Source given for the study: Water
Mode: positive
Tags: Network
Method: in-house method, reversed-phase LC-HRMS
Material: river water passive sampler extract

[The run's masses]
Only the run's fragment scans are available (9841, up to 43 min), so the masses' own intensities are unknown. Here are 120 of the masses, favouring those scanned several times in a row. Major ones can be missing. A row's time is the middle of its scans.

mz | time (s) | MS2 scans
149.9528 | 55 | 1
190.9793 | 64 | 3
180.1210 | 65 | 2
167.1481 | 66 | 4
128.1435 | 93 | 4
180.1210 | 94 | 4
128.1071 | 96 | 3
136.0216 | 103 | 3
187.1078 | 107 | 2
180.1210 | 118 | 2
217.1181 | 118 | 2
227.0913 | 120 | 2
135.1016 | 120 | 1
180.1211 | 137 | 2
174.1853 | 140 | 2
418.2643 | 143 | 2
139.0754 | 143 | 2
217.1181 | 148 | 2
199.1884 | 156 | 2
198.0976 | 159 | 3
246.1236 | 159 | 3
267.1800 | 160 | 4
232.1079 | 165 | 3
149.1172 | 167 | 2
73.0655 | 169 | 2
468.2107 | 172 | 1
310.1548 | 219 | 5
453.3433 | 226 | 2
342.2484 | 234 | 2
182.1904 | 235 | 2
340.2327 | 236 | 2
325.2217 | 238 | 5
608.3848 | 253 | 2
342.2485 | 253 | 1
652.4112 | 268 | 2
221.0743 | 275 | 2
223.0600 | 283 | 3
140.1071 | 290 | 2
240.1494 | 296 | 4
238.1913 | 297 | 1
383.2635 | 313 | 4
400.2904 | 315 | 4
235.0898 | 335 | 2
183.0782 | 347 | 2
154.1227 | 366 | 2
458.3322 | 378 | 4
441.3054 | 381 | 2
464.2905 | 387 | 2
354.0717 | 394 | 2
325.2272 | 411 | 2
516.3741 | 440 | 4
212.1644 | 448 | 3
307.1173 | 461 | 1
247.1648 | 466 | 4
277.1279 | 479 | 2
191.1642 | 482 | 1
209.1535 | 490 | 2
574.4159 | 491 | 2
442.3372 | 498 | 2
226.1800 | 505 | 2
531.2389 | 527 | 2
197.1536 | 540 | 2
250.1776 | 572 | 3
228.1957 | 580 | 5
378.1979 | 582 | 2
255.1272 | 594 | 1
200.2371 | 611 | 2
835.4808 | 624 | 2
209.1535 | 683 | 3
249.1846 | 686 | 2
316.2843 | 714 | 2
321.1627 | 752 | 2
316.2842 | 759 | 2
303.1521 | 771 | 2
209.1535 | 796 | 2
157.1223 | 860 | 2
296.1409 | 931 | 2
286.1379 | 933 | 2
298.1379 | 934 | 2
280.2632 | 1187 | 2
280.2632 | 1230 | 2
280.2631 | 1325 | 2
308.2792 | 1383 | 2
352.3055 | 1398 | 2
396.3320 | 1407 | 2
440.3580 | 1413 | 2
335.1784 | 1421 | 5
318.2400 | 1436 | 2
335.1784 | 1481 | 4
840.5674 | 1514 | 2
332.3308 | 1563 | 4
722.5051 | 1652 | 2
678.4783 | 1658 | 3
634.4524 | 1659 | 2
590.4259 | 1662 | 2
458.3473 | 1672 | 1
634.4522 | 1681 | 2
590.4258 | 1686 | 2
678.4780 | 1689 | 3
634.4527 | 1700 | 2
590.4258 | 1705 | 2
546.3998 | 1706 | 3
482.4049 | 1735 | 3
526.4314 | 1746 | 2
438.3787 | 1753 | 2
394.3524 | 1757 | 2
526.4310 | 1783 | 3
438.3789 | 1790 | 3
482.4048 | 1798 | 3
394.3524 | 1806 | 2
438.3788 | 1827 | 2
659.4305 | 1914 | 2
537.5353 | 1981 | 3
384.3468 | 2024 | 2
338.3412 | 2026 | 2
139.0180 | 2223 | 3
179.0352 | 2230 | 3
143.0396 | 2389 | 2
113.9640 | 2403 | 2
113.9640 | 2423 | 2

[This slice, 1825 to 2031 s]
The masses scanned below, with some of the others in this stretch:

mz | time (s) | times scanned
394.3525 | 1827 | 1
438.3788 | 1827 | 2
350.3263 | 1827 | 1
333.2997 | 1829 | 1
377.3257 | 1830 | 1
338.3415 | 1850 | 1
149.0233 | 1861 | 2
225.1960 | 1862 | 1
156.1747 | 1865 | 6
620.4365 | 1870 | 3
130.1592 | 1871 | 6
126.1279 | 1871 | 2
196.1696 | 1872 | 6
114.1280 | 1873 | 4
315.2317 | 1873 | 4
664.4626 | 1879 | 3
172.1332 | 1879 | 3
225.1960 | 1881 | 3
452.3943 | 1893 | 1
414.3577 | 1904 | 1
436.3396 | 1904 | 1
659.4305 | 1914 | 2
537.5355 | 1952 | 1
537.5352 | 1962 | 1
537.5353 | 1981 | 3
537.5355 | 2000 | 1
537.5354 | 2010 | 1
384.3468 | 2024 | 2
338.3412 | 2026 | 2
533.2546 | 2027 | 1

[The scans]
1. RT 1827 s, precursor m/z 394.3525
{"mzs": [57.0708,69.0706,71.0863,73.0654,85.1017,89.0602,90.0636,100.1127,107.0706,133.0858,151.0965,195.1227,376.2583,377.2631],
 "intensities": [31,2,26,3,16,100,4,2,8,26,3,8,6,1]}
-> C21H48NO5+; most likely C21H44O5 as [M+NH4]+. No structure assigned.
Peak formulas, by exact mass:
- 57.0708 C4H9+
- 71.0863 C5H11+
- 85.1017 C6H13+
- 107.0706 C4H11O3+
- 195.1227 C8H19O5+

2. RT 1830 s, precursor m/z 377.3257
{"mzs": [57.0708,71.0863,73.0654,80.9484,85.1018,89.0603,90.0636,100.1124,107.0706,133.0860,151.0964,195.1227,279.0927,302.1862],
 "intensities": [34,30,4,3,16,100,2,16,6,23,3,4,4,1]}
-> Comes out with scan 1, and together they fit one molecule, C21H44O5, as [M+NH4]+ there and [M+H]+ here. [M+H]+ of C21H44O5; a weak lead is 2-[2-[2-(2-tridecoxyethoxy)ethoxy]ethoxy]ethanol, CCCCCCCCCCCCCOCCOCCOCCOCCO or something close to it. Likely class: Organooxygen compounds.
Peak formulas, by exact mass:
- 57.0708 C4H9+
- 71.0863 C5H11+
- 73.0654 C4H9O+
- 85.1018 C6H13+
- 107.0706 C4H11O3+

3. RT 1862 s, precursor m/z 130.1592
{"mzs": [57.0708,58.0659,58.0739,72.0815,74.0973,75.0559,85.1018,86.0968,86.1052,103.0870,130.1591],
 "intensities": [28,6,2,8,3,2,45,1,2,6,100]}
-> Composition C8H20N+; not identified further. Likely class: Organonitrogen compounds.
Peak formulas, by exact mass:
- 57.0708 C4H9+
- 58.0659 C3H8N+
- 72.0815 C4H10N+
- 74.0973 C4H12N+
- 85.1018 C6H13+
- 130.1591 precursor

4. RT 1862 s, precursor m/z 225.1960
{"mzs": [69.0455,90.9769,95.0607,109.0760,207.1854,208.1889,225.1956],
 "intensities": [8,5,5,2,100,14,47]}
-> C13H25N2O+; most likely C13H24N2O as [M+H]+. No structure assigned.
Candidates for C13H24N2O [M+H]+, with the chance of each:
- 1-(1H-imidazol-2-yl)decan-1-ol, CCCCCCCCCC(O)c1ncc[nH]1 0.36
- 1-(1H-imidazol-2-yl)decan-2-ol, CCCCCCCCC(O)Cc1ncc[nH]1 0.12
- CCCCCCCCCC(O)c1cnc[nH]1 (in silico) 0.04
- not listed 0.48
Peak formulas, by exact mass:
- 69.0455 C3H5N2+
- 95.0607 C5H7N2+
- 207.1854 C13H23N2+
- 225.1956 precursor

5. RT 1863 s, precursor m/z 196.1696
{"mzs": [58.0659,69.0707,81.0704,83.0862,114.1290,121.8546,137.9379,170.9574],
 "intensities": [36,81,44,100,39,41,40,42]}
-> Composition C12H22NO+; not identified further.
Peak formulas, by exact mass:
- 58.0659 C3H8N+
- 69.0707 C5H9+
- 81.0704 C6H9+
- 83.0862 C6H11+

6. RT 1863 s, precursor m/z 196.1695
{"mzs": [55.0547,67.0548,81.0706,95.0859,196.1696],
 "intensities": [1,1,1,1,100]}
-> Composition C12H22NO+; not identified further.
Peak formulas, by exact mass:
- 55.0547 C4H7+
- 67.0548 C5H7+
- 81.0706 C6H9+
- 95.0859 C7H11+
- 196.1696 precursor

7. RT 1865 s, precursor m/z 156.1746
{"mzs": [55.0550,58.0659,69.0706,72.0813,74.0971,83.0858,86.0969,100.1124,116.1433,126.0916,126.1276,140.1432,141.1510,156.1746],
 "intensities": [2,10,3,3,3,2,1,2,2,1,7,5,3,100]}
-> Composition C10H22N+; not identified further.
Candidates for C10H22N [M]+, with the chance of each:
- 1,1,4,4-tetramethylazepan-1-ium, CC1(C)CCC[N+](C)(C)CC1 0.10
- 1,1,2,2,3,3-hexamethylpyrrolidin-1-ium, CC1(C)CC[N+](C)(C)C1(C)C 0.04
- not listed 0.86
Peak formulas, by exact mass:
- 55.0550 C4H7+
- 58.0659 C3H8N+
- 69.0706 C5H9+
- 72.0813 C4H10N+
- 74.0971 C4H12N+
- 83.0858 C6H11+
- 86.0969 C5H12N+
- 100.1124 C6H14N+
- 116.1433 C7H18N+
- 126.1276 C8H16N+
- 140.1432 C9H18N+
- 156.1746 precursor

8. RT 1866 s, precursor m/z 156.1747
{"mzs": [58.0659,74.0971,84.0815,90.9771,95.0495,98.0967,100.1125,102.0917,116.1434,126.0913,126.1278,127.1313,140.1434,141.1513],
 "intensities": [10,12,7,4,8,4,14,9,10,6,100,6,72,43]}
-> Composition C10H22N+; not identified further.
Peak formulas, by exact mass:
- 58.0659 C3H8N+
- 74.0971 C4H12N+
- 84.0815 C5H10N+
- 100.1125 C6H14N+
- 116.1434 C7H18N+
- 126.1278 C8H16N+
- 140.1434 C9H18N+

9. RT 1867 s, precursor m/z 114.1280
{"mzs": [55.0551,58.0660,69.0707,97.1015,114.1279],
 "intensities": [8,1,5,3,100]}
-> Composition C7H16N+; not identified further.
Peak formulas, by exact mass:
- 55.0551 C4H7+
- 58.0660 C3H8N+
- 69.0707 C5H9+
- 97.1015 C7H13+
- 114.1279 precursor

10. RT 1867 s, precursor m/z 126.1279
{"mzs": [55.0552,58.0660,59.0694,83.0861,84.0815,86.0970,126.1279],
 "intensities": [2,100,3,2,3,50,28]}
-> Composition C8H16N+; not identified further. Possibly formed in the source.
Peak formulas, by exact mass:
- 58.0660 C3H8N+
- 86.0970 C5H12N+
- 126.1279 precursor

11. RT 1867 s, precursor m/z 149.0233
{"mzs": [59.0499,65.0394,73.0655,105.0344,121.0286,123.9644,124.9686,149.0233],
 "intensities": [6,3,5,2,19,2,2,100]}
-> Composition C8H5O3+; not identified further. Possibly formed in the source.
Peak formulas, by exact mass:
- 65.0394 C5H5+
- 105.0344 C7H5O+
- 121.0286 C7H5O2+
- 149.0233 precursor

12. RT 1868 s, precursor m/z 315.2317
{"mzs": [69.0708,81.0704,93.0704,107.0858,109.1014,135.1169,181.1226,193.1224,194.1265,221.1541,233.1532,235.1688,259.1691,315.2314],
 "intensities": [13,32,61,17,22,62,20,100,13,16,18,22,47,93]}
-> C21H31O2+; most likely C21H30O2 as [M+H]+. No structure assigned.
Candidates for C21H30O2 [M+H]+, with the chance of each:
- delta9-Tetrahydrocannabinol, CCCCCc1cc(O)c2c(c1)OC(C)(C)C1CCC(C)=CC21 0.21
- Cannabidiol, C=C(C)C1CCC(C)=CC1c1c(O)cc(CCCCC)cc1O 0.19
- Isotetrahydrocannabinol, C=C(C)C1CCC2(C)CC1c1c(O)cc(CCCCC)cc1O2 0.04
- C=C(C)C1CCC=C(C)C1c1c(O)cc(CCCCC)cc1O 0.04
- CC=CC1CCC(C)=CC1c1c(O)cc(CCCCC)cc1O 0.04
- not listed 0.48
Peak formulas, by exact mass:
- 69.0708 C5H9+
- 81.0704 C6H9+
- 93.0704 C7H9+
- 107.0858 C8H11+
- 109.1014 C8H13+
- 135.1169 C10H15+
- 181.1226 C11H17O2+
- 193.1224 C12H17O2+
- 221.1541 C14H21O2+
- 233.1532 C15H21O2+
- 235.1688 C15H23O2+
- 259.1691 C17H23O2+
- 315.2314 precursor

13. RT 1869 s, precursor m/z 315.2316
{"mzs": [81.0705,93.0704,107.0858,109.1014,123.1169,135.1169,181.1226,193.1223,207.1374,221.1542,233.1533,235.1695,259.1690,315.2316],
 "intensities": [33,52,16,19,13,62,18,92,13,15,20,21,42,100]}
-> C21H31O2+; most likely C21H30O2 as [M+H]+. No structure assigned.
Candidates for C21H30O2 [M+H]+, with the chance of each:
- delta9-Tetrahydrocannabinol, CCCCCc1cc(O)c2c(c1)OC(C)(C)C1CCC(C)=CC21 0.21
- Cannabidiol, C=C(C)C1CCC(C)=CC1c1c(O)cc(CCCCC)cc1O 0.19
- Isotetrahydrocannabinol, C=C(C)C1CCC2(C)CC1c1c(O)cc(CCCCC)cc1O2 0.04
- C=C(C)C1CCC=C(C)C1c1c(O)cc(CCCCC)cc1O 0.04
- CC=CC1CCC(C)=CC1c1c(O)cc(CCCCC)cc1O 0.04
- not listed 0.48
Peak formulas, by exact mass:
- 81.0705 C6H9+
- 93.0704 C7H9+
- 107.0858 C8H11+
- 109.1014 C8H13+
- 123.1169 C9H15+
- 135.1169 C10H15+
- 181.1226 C11H17O2+
- 193.1223 C12H17O2+
- 207.1374 C13H19O2+
- 221.1542 C14H21O2+
- 233.1533 C15H21O2+
- 235.1695 C15H23O2+
- 259.1690 C17H23O2+
- 315.2316 precursor

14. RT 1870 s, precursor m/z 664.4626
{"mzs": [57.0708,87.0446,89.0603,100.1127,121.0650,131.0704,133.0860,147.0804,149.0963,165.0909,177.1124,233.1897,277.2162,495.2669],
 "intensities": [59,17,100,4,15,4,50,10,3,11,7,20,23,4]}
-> C34H66NO11+; most likely C34H62O11 as [M+NH4]+. No structure assigned.
Candidates for C34H62O11 [M+NH4]+, with the chance of each:
- Oxtoxynol-10, CC(C)(C)CC(C)(C)c1ccc(OCCOCCOCCOCCOCCOCCOCCOCCOCCOCCO)cc1 0.48
- CCCCCCCCc1ccc(OCCOCCOCCOCCOCCOCCOCCOCCOCCOCCO)cc1 0.10
- not listed 0.42
Peak formulas, by exact mass:
- 57.0708 C4H9+
- 87.0446 C4H7O2+
- 89.0603 C4H9O2+
- 121.0650 C8H9O+
- 131.0704 C6H11O3+
- 133.0860 C6H13O3+
- 147.0804 C10H11O+
- 165.0909 C10H13O2+
- 177.1124 C8H17O4+
- 233.1897 C16H25O+
- 277.2162 C18H29O2+

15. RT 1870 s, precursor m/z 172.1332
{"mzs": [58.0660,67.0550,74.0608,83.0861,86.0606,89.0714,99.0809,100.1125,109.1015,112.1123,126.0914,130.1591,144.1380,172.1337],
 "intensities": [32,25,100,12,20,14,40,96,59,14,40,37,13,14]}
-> Composition C9H18NO2+; not identified further.
Peak formulas, by exact mass:
- 67.0550 C5H7+
- 83.0861 C6H11+
- 99.0809 C6H11O+
- 109.1015 C8H13+
- 172.1337 precursor

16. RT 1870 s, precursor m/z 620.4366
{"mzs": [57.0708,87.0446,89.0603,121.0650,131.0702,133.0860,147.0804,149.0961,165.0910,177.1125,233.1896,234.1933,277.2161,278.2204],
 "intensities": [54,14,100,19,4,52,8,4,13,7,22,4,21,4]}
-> C32H62NO10+; most likely C32H58O10 as [M+NH4]+. No structure assigned.
Candidates for C32H58O10 [M+NH4]+, with the chance of each:
- Igepal CA, CC(C)(C)CC(C)(C)c1ccc(OCCOCCOCCOCCOCCOCCOCCOCCOCCO)cc1 0.48
- CCCCCCCCc1ccc(OCCOCCOCCOCCOCCOCCOCCOCCOCCO)cc1 0.10
- not listed 0.42
Peak formulas, by exact mass:
- 57.0708 C4H9+
- 87.0446 C4H7O2+
- 89.0603 C4H9O2+
- 121.0650 C8H9O+
- 133.0860 C6H13O3+
- 147.0804 C10H11O+
- 165.0910 C10H13O2+
- 177.1125 C8H17O4+
- 233.1896 C16H25O+
- 277.2161 C18H29O2+

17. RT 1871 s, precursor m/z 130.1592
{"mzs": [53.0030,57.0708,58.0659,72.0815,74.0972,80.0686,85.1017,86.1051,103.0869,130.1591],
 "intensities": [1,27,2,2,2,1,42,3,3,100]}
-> Composition C8H20N+; not identified further. Likely class: Organonitrogen compounds.
Peak formulas, by exact mass:
- 57.0708 C4H9+
- 58.0659 C3H8N+
- 72.0815 C4H10N+
- 74.0972 C4H12N+
- 85.1017 C6H13+
- 130.1591 precursor

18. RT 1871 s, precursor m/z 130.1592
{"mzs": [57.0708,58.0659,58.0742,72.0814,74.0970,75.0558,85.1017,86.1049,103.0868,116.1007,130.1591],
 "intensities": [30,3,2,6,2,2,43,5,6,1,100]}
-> Composition C8H20N+; not identified further. Possibly formed in the source.
Peak formulas, by exact mass:
- 57.0708 C4H9+
- 58.0659 C3H8N+
- 72.0814 C4H10N+
- 74.0970 C4H12N+
- 85.1017 C6H13+
- 130.1591 precursor

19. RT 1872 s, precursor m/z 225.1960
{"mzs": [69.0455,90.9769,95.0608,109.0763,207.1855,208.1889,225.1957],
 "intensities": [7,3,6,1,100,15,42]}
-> C13H25N2O+; most likely C13H24N2O as [M+H]+. No structure assigned.
Candidates for C13H24N2O [M+H]+, with the chance of each:
- 1-(1H-imidazol-2-yl)decan-1-ol, CCCCCCCCCC(O)c1ncc[nH]1 0.36
- 1-(1H-imidazol-2-yl)decan-2-ol, CCCCCCCCC(O)Cc1ncc[nH]1 0.12
- CCCCCCCCCC(O)c1cnc[nH]1 (in silico) 0.04
- not listed 0.48
Peak formulas, by exact mass:
- 69.0455 C3H5N2+
- 95.0608 C5H7N2+
- 207.1855 C13H23N2+
- 225.1957 precursor

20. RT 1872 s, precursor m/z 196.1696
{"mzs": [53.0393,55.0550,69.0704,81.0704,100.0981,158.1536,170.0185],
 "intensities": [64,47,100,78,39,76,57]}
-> Composition C12H22NO+; not identified further.
Candidates for C12H21NO [M+H]+, with the chance of each:
- N-[2-(4-methylcyclohex-3-en-1-yl)propan-2-yl]acetamide, CC(=O)NC(C)(C)C1CC=C(C)CC1 0.13
- N-(2-ethenyloct-1-enyl)acetamide, C=CC(=CNC(C)=O)CCCCCC 0.05
- 1-azacyclotridec-3-en-2-one, O=C1C=CCCCCCCCCCN1 0.04
- not listed 0.78
Peak formulas, by exact mass:
- 53.0393 C4H5+
- 55.0550 C4H7+
- 69.0704 C5H9+
- 81.0704 C6H9+
- 158.1536 C9H20NO+

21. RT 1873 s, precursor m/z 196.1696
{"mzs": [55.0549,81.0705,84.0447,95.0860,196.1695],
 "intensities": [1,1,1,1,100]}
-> Composition C12H22NO+; not identified further.
Peak formulas, by exact mass:
- 55.0549 C4H7+
- 81.0705 C6H9+
- 84.0447 C4H6NO+
- 95.0860 C7H11+
- 196.1695 precursor

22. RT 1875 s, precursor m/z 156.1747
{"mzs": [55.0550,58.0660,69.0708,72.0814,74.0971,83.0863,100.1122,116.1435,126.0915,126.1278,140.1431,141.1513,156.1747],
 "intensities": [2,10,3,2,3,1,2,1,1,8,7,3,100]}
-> Composition C10H22N+; not identified further.
Candidates for C10H22N [M]+, with the chance of each:
- 1,1,4,4-tetramethylazepan-1-ium, CC1(C)CCC[N+](C)(C)CC1 0.10
- 1,1,2,2,3,3-hexamethylpyrrolidin-1-ium, CC1(C)CC[N+](C)(C)C1(C)C 0.04
- not listed 0.86
Peak formulas, by exact mass:
- 55.0550 C4H7+
- 58.0660 C3H8N+
- 69.0708 C5H9+
- 72.0814 C4H10N+
- 74.0971 C4H12N+
- 83.0863 C6H11+
- 100.1122 C6H14N+
- 116.1435 C7H18N+
- 126.1278 C8H16N+
- 140.1431 C9H18N+
- 156.1747 precursor

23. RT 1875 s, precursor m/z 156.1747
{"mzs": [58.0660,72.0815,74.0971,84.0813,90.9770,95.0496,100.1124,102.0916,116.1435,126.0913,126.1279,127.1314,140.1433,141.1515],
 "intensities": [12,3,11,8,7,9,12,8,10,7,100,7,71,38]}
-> Composition C10H22N+; not identified further.
Peak formulas, by exact mass:
- 58.0660 C3H8N+
- 74.0971 C4H12N+
- 84.0813 C5H10N+
- 100.1124 C6H14N+
- 116.1435 C7H18N+
- 126.1279 C8H16N+
- 140.1433 C9H18N+

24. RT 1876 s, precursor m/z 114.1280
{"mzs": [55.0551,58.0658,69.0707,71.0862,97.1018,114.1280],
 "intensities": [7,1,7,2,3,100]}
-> Composition C7H16N+; not identified further.
Peak formulas, by exact mass:
- 55.0551 C4H7+
- 58.0658 C3H8N+
- 69.0707 C5H9+
- 71.0862 C5H11+
- 97.1018 C7H13+
- 114.1280 precursor

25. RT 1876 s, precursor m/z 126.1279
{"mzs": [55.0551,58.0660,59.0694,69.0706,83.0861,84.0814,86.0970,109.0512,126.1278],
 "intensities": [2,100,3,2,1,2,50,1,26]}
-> Composition C8H16N+; not identified further. Possibly formed in the source.
Peak formulas, by exact mass:
- 58.0660 C3H8N+
- 86.0970 C5H12N+
- 126.1278 precursor

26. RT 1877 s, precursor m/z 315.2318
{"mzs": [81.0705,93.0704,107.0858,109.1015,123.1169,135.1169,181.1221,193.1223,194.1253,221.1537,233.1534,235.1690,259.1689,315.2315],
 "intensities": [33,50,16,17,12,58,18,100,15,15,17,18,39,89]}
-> C21H31O2+; most likely C21H30O2 as [M+H]+. No structure assigned.
Candidates for C21H30O2 [M+H]+, with the chance of each:
- delta9-Tetrahydrocannabinol, CCCCCc1cc(O)c2c(c1)OC(C)(C)C1CCC(C)=CC21 0.21
- Cannabidiol, C=C(C)C1CCC(C)=CC1c1c(O)cc(CCCCC)cc1O 0.19
- Isotetrahydrocannabinol, C=C(C)C1CCC2(C)CC1c1c(O)cc(CCCCC)cc1O2 0.04
- C=C(C)C1CCC=C(C)C1c1c(O)cc(CCCCC)cc1O 0.04
- CC=CC1CCC(C)=CC1c1c(O)cc(CCCCC)cc1O 0.04
- not listed 0.48
Peak formulas, by exact mass:
- 81.0705 C6H9+
- 93.0704 C7H9+
- 107.0858 C8H11+
- 109.1015 C8H13+
- 123.1169 C9H15+
- 135.1169 C10H15+
- 181.1221 C11H17O2+
- 193.1223 C12H17O2+
- 221.1537 C14H21O2+
- 233.1534 C15H21O2+
- 235.1690 C15H23O2+
- 259.1689 C17H23O2+
- 315.2315 precursor

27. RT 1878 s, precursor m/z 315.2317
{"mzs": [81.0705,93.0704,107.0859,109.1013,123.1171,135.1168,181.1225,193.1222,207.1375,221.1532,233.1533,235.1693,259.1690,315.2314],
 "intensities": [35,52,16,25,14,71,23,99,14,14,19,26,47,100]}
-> C21H31O2+; most likely C21H30O2 as [M+H]+. No structure assigned.
Candidates for C21H30O2 [M+H]+, with the chance of each:
- delta9-Tetrahydrocannabinol, CCCCCc1cc(O)c2c(c1)OC(C)(C)C1CCC(C)=CC21 0.21
- Cannabidiol, C=C(C)C1CCC(C)=CC1c1c(O)cc(CCCCC)cc1O 0.19
- Isotetrahydrocannabinol, C=C(C)C1CCC2(C)CC1c1c(O)cc(CCCCC)cc1O2 0.04
- C=C(C)C1CCC=C(C)C1c1c(O)cc(CCCCC)cc1O 0.04
- CC=CC1CCC(C)=CC1c1c(O)cc(CCCCC)cc1O 0.04
- not listed 0.48
Peak formulas, by exact mass:
- 81.0705 C6H9+
- 93.0704 C7H9+
- 107.0859 C8H11+
- 109.1013 C8H13+
- 123.1171 C9H15+
- 135.1168 C10H15+
- 181.1225 C11H17O2+
- 193.1222 C12H17O2+
- 207.1375 C13H19O2+
- 221.1532 C14H21O2+
- 233.1533 C15H21O2+
- 235.1693 C15H23O2+
- 259.1690 C17H23O2+
- 315.2314 precursor

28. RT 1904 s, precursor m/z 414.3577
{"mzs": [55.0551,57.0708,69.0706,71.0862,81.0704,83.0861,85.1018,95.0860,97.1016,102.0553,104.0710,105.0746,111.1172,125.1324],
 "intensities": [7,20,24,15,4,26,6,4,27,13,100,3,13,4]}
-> Composition C24H48NO4+; not identified further.
Peak formulas, by exact mass:
- 55.0551 C4H7+
- 57.0708 C4H9+
- 69.0706 C5H9+
- 71.0862 C5H11+
- 83.0861 C6H11+
- 85.1018 C6H13+
- 95.0860 C7H11+
- 97.1016 C7H13+
- 102.0553 C4H8NO2+
- 104.0710 C4H10NO2+
- 111.1172 C8H15+

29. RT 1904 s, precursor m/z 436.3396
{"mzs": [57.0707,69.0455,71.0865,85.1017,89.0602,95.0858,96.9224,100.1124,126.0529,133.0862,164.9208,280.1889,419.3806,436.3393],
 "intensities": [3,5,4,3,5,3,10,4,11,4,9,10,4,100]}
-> C24H47NNaO4+; most likely C24H47NO4 as [M+Na]+. No structure assigned. Likely class: Carboxylic acids and derivatives. Another ion of the same compound would help confirm this.
Peak formulas, by exact mass:
- 57.0707 C4H9+
- 71.0865 C5H11+
- 85.1017 C6H13+
- 95.0858 C7H11+
- 100.1124 C6H14N+
- 126.0529 C4H9NNaO2+
- 280.1889 C14H27NNaO3+
- 436.3393 precursor

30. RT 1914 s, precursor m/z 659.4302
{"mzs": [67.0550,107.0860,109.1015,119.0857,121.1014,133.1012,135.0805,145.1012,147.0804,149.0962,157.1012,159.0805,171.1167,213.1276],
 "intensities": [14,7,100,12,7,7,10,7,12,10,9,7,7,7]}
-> C42H58O6, seen as [M+H]+. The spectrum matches Fucoxanthin, CC(=O)OC1CC(C)(C)C(=C=CC(C)=CC=CC(C)=CC=CC=C(C)C=CC=C(C)C(=O)CC23OC2(C)CC(O)CC3(C)C)C(C)(O)C1 (MSI level 2).
Peak formulas, by exact mass:
- 67.0550 C5H7+
- 107.0860 C8H11+
- 109.1015 C8H13+
- 119.0857 C9H11+
- 121.1014 C9H13+
- 133.1012 C10H13+
- 135.0805 C9H11O+
- 145.1012 C11H13+
- 147.0804 C10H11O+
- 149.0962 C10H13O+
- 157.1012 C12H13+
- 159.0805 C11H11O+
- 171.1167 C13H15+
- 213.1276 C15H17O+

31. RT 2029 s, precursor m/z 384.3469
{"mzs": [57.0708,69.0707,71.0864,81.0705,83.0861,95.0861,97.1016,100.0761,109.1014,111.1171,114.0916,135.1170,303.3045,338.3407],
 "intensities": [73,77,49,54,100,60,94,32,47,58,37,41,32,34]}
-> C23H46NO3+; most likely C23H45NO3 as [M+H]+. No structure assigned.
Peak formulas, by exact mass:
- 57.0708 C4H9+
- 69.0707 C5H9+
- 71.0864 C5H11+
- 81.0705 C6H9+
- 83.0861 C6H11+
- 95.0861 C7H11+
- 97.1016 C7H13+
- 100.0761 C5H10NO+
- 109.1014 C8H13+
- 111.1171 C8H15+
- 114.0916 C6H12NO+
- 135.1170 C10H15+
- 303.3045 C22H39+

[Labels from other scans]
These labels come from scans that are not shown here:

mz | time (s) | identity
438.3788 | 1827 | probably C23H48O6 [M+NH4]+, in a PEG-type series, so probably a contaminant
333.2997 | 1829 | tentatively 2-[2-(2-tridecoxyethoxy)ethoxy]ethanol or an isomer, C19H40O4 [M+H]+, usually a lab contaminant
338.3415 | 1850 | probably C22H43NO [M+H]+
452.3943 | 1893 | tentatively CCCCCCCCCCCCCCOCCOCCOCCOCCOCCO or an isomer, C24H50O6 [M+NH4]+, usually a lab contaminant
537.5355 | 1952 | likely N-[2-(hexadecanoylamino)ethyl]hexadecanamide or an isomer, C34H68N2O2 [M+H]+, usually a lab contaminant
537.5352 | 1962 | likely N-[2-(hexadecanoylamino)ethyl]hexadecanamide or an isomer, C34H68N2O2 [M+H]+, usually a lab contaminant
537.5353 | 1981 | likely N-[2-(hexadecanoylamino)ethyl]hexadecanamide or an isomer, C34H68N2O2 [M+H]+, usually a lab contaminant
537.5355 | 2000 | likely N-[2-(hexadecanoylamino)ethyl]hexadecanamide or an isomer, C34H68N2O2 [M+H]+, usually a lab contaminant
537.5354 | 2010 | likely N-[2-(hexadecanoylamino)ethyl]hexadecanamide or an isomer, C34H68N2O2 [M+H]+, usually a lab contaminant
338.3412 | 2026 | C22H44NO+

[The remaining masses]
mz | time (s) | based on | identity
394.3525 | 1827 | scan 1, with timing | probably [M+NH4]+ of the molecule that gives 377.3257 (C21H44O5), usually a lab contaminant
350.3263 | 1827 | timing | probably [M+NH4]+ of the molecule that gives 333.2997 (tentatively 2-[2-(2-tridecoxyethoxy)ethoxy]ethanol or an isomer), usually a lab contaminant
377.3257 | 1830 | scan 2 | tentatively 2-[2-[2-(2-tridecoxyethoxy)ethoxy]ethoxy]ethanol or an isomer, C21H44O5 [M+H]+, usually a lab contaminant
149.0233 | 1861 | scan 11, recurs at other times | C8H5O3+ (perhaps background, or a peak's tail)
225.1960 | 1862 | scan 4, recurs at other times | probably C13H24N2O [M+H]+ (perhaps background, or a peak's tail)
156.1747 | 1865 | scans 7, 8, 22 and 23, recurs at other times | C10H22N+ (perhaps background, or a peak's tail)
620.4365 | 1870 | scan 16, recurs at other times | probably C32H58O10 [M+NH4]+ (perhaps background, or a peak's tail)
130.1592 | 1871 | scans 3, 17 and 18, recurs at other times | C8H20N+ (perhaps background, or a peak's tail)
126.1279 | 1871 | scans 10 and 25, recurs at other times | probably C8H16N+ (perhaps background, or a peak's tail)
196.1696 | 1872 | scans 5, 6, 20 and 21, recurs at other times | C12H22NO+ (perhaps background, or a peak's tail)
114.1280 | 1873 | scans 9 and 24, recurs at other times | C7H16N+ (perhaps background, or a peak's tail)
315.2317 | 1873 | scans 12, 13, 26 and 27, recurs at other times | probably C21H30O2 [M+H]+ (perhaps background, or a peak's tail)
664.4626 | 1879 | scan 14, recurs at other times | probably C34H62O11 [M+NH4]+ (perhaps background, or a peak's tail)
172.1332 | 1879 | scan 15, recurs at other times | C9H18NO2+ (perhaps background, or a peak's tail)
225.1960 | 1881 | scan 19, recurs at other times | probably C13H24N2O [M+H]+ (perhaps background, or a peak's tail)
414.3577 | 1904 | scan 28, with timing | probably [M+H]+ of the molecule that gives 436.3396 (C24H47NO4)
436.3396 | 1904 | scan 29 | probably C24H47NO4 [M+Na]+
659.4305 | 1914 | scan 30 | putatively Fucoxanthin, C42H58O6 [M+H]+
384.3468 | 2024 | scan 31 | probably C23H45NO3 [M+H]+
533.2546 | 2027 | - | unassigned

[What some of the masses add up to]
- At 1829 s, 2 masses probably come from one molecule, tentatively 2-[2-(2-tridecoxyethoxy)ethoxy]ethanol or an isomer (C19H40O4), usually a lab contaminant: 333.2997 [M+H]+ and 350.3263 [M+NH4]+.
- At 1830 s, 2 masses probably come from one molecule, tentatively 2-[2-[2-(2-tridecoxyethoxy)ethoxy]ethoxy]ethanol or an isomer (C21H44O5), usually a lab contaminant: 377.3257 [M+H]+ and 394.3525 [M+NH4]+.
- At 1904 s, 2 masses probably come from one molecule, C24H47NO4: 436.3396 [M+Na]+ and 414.3577 [M+H]+.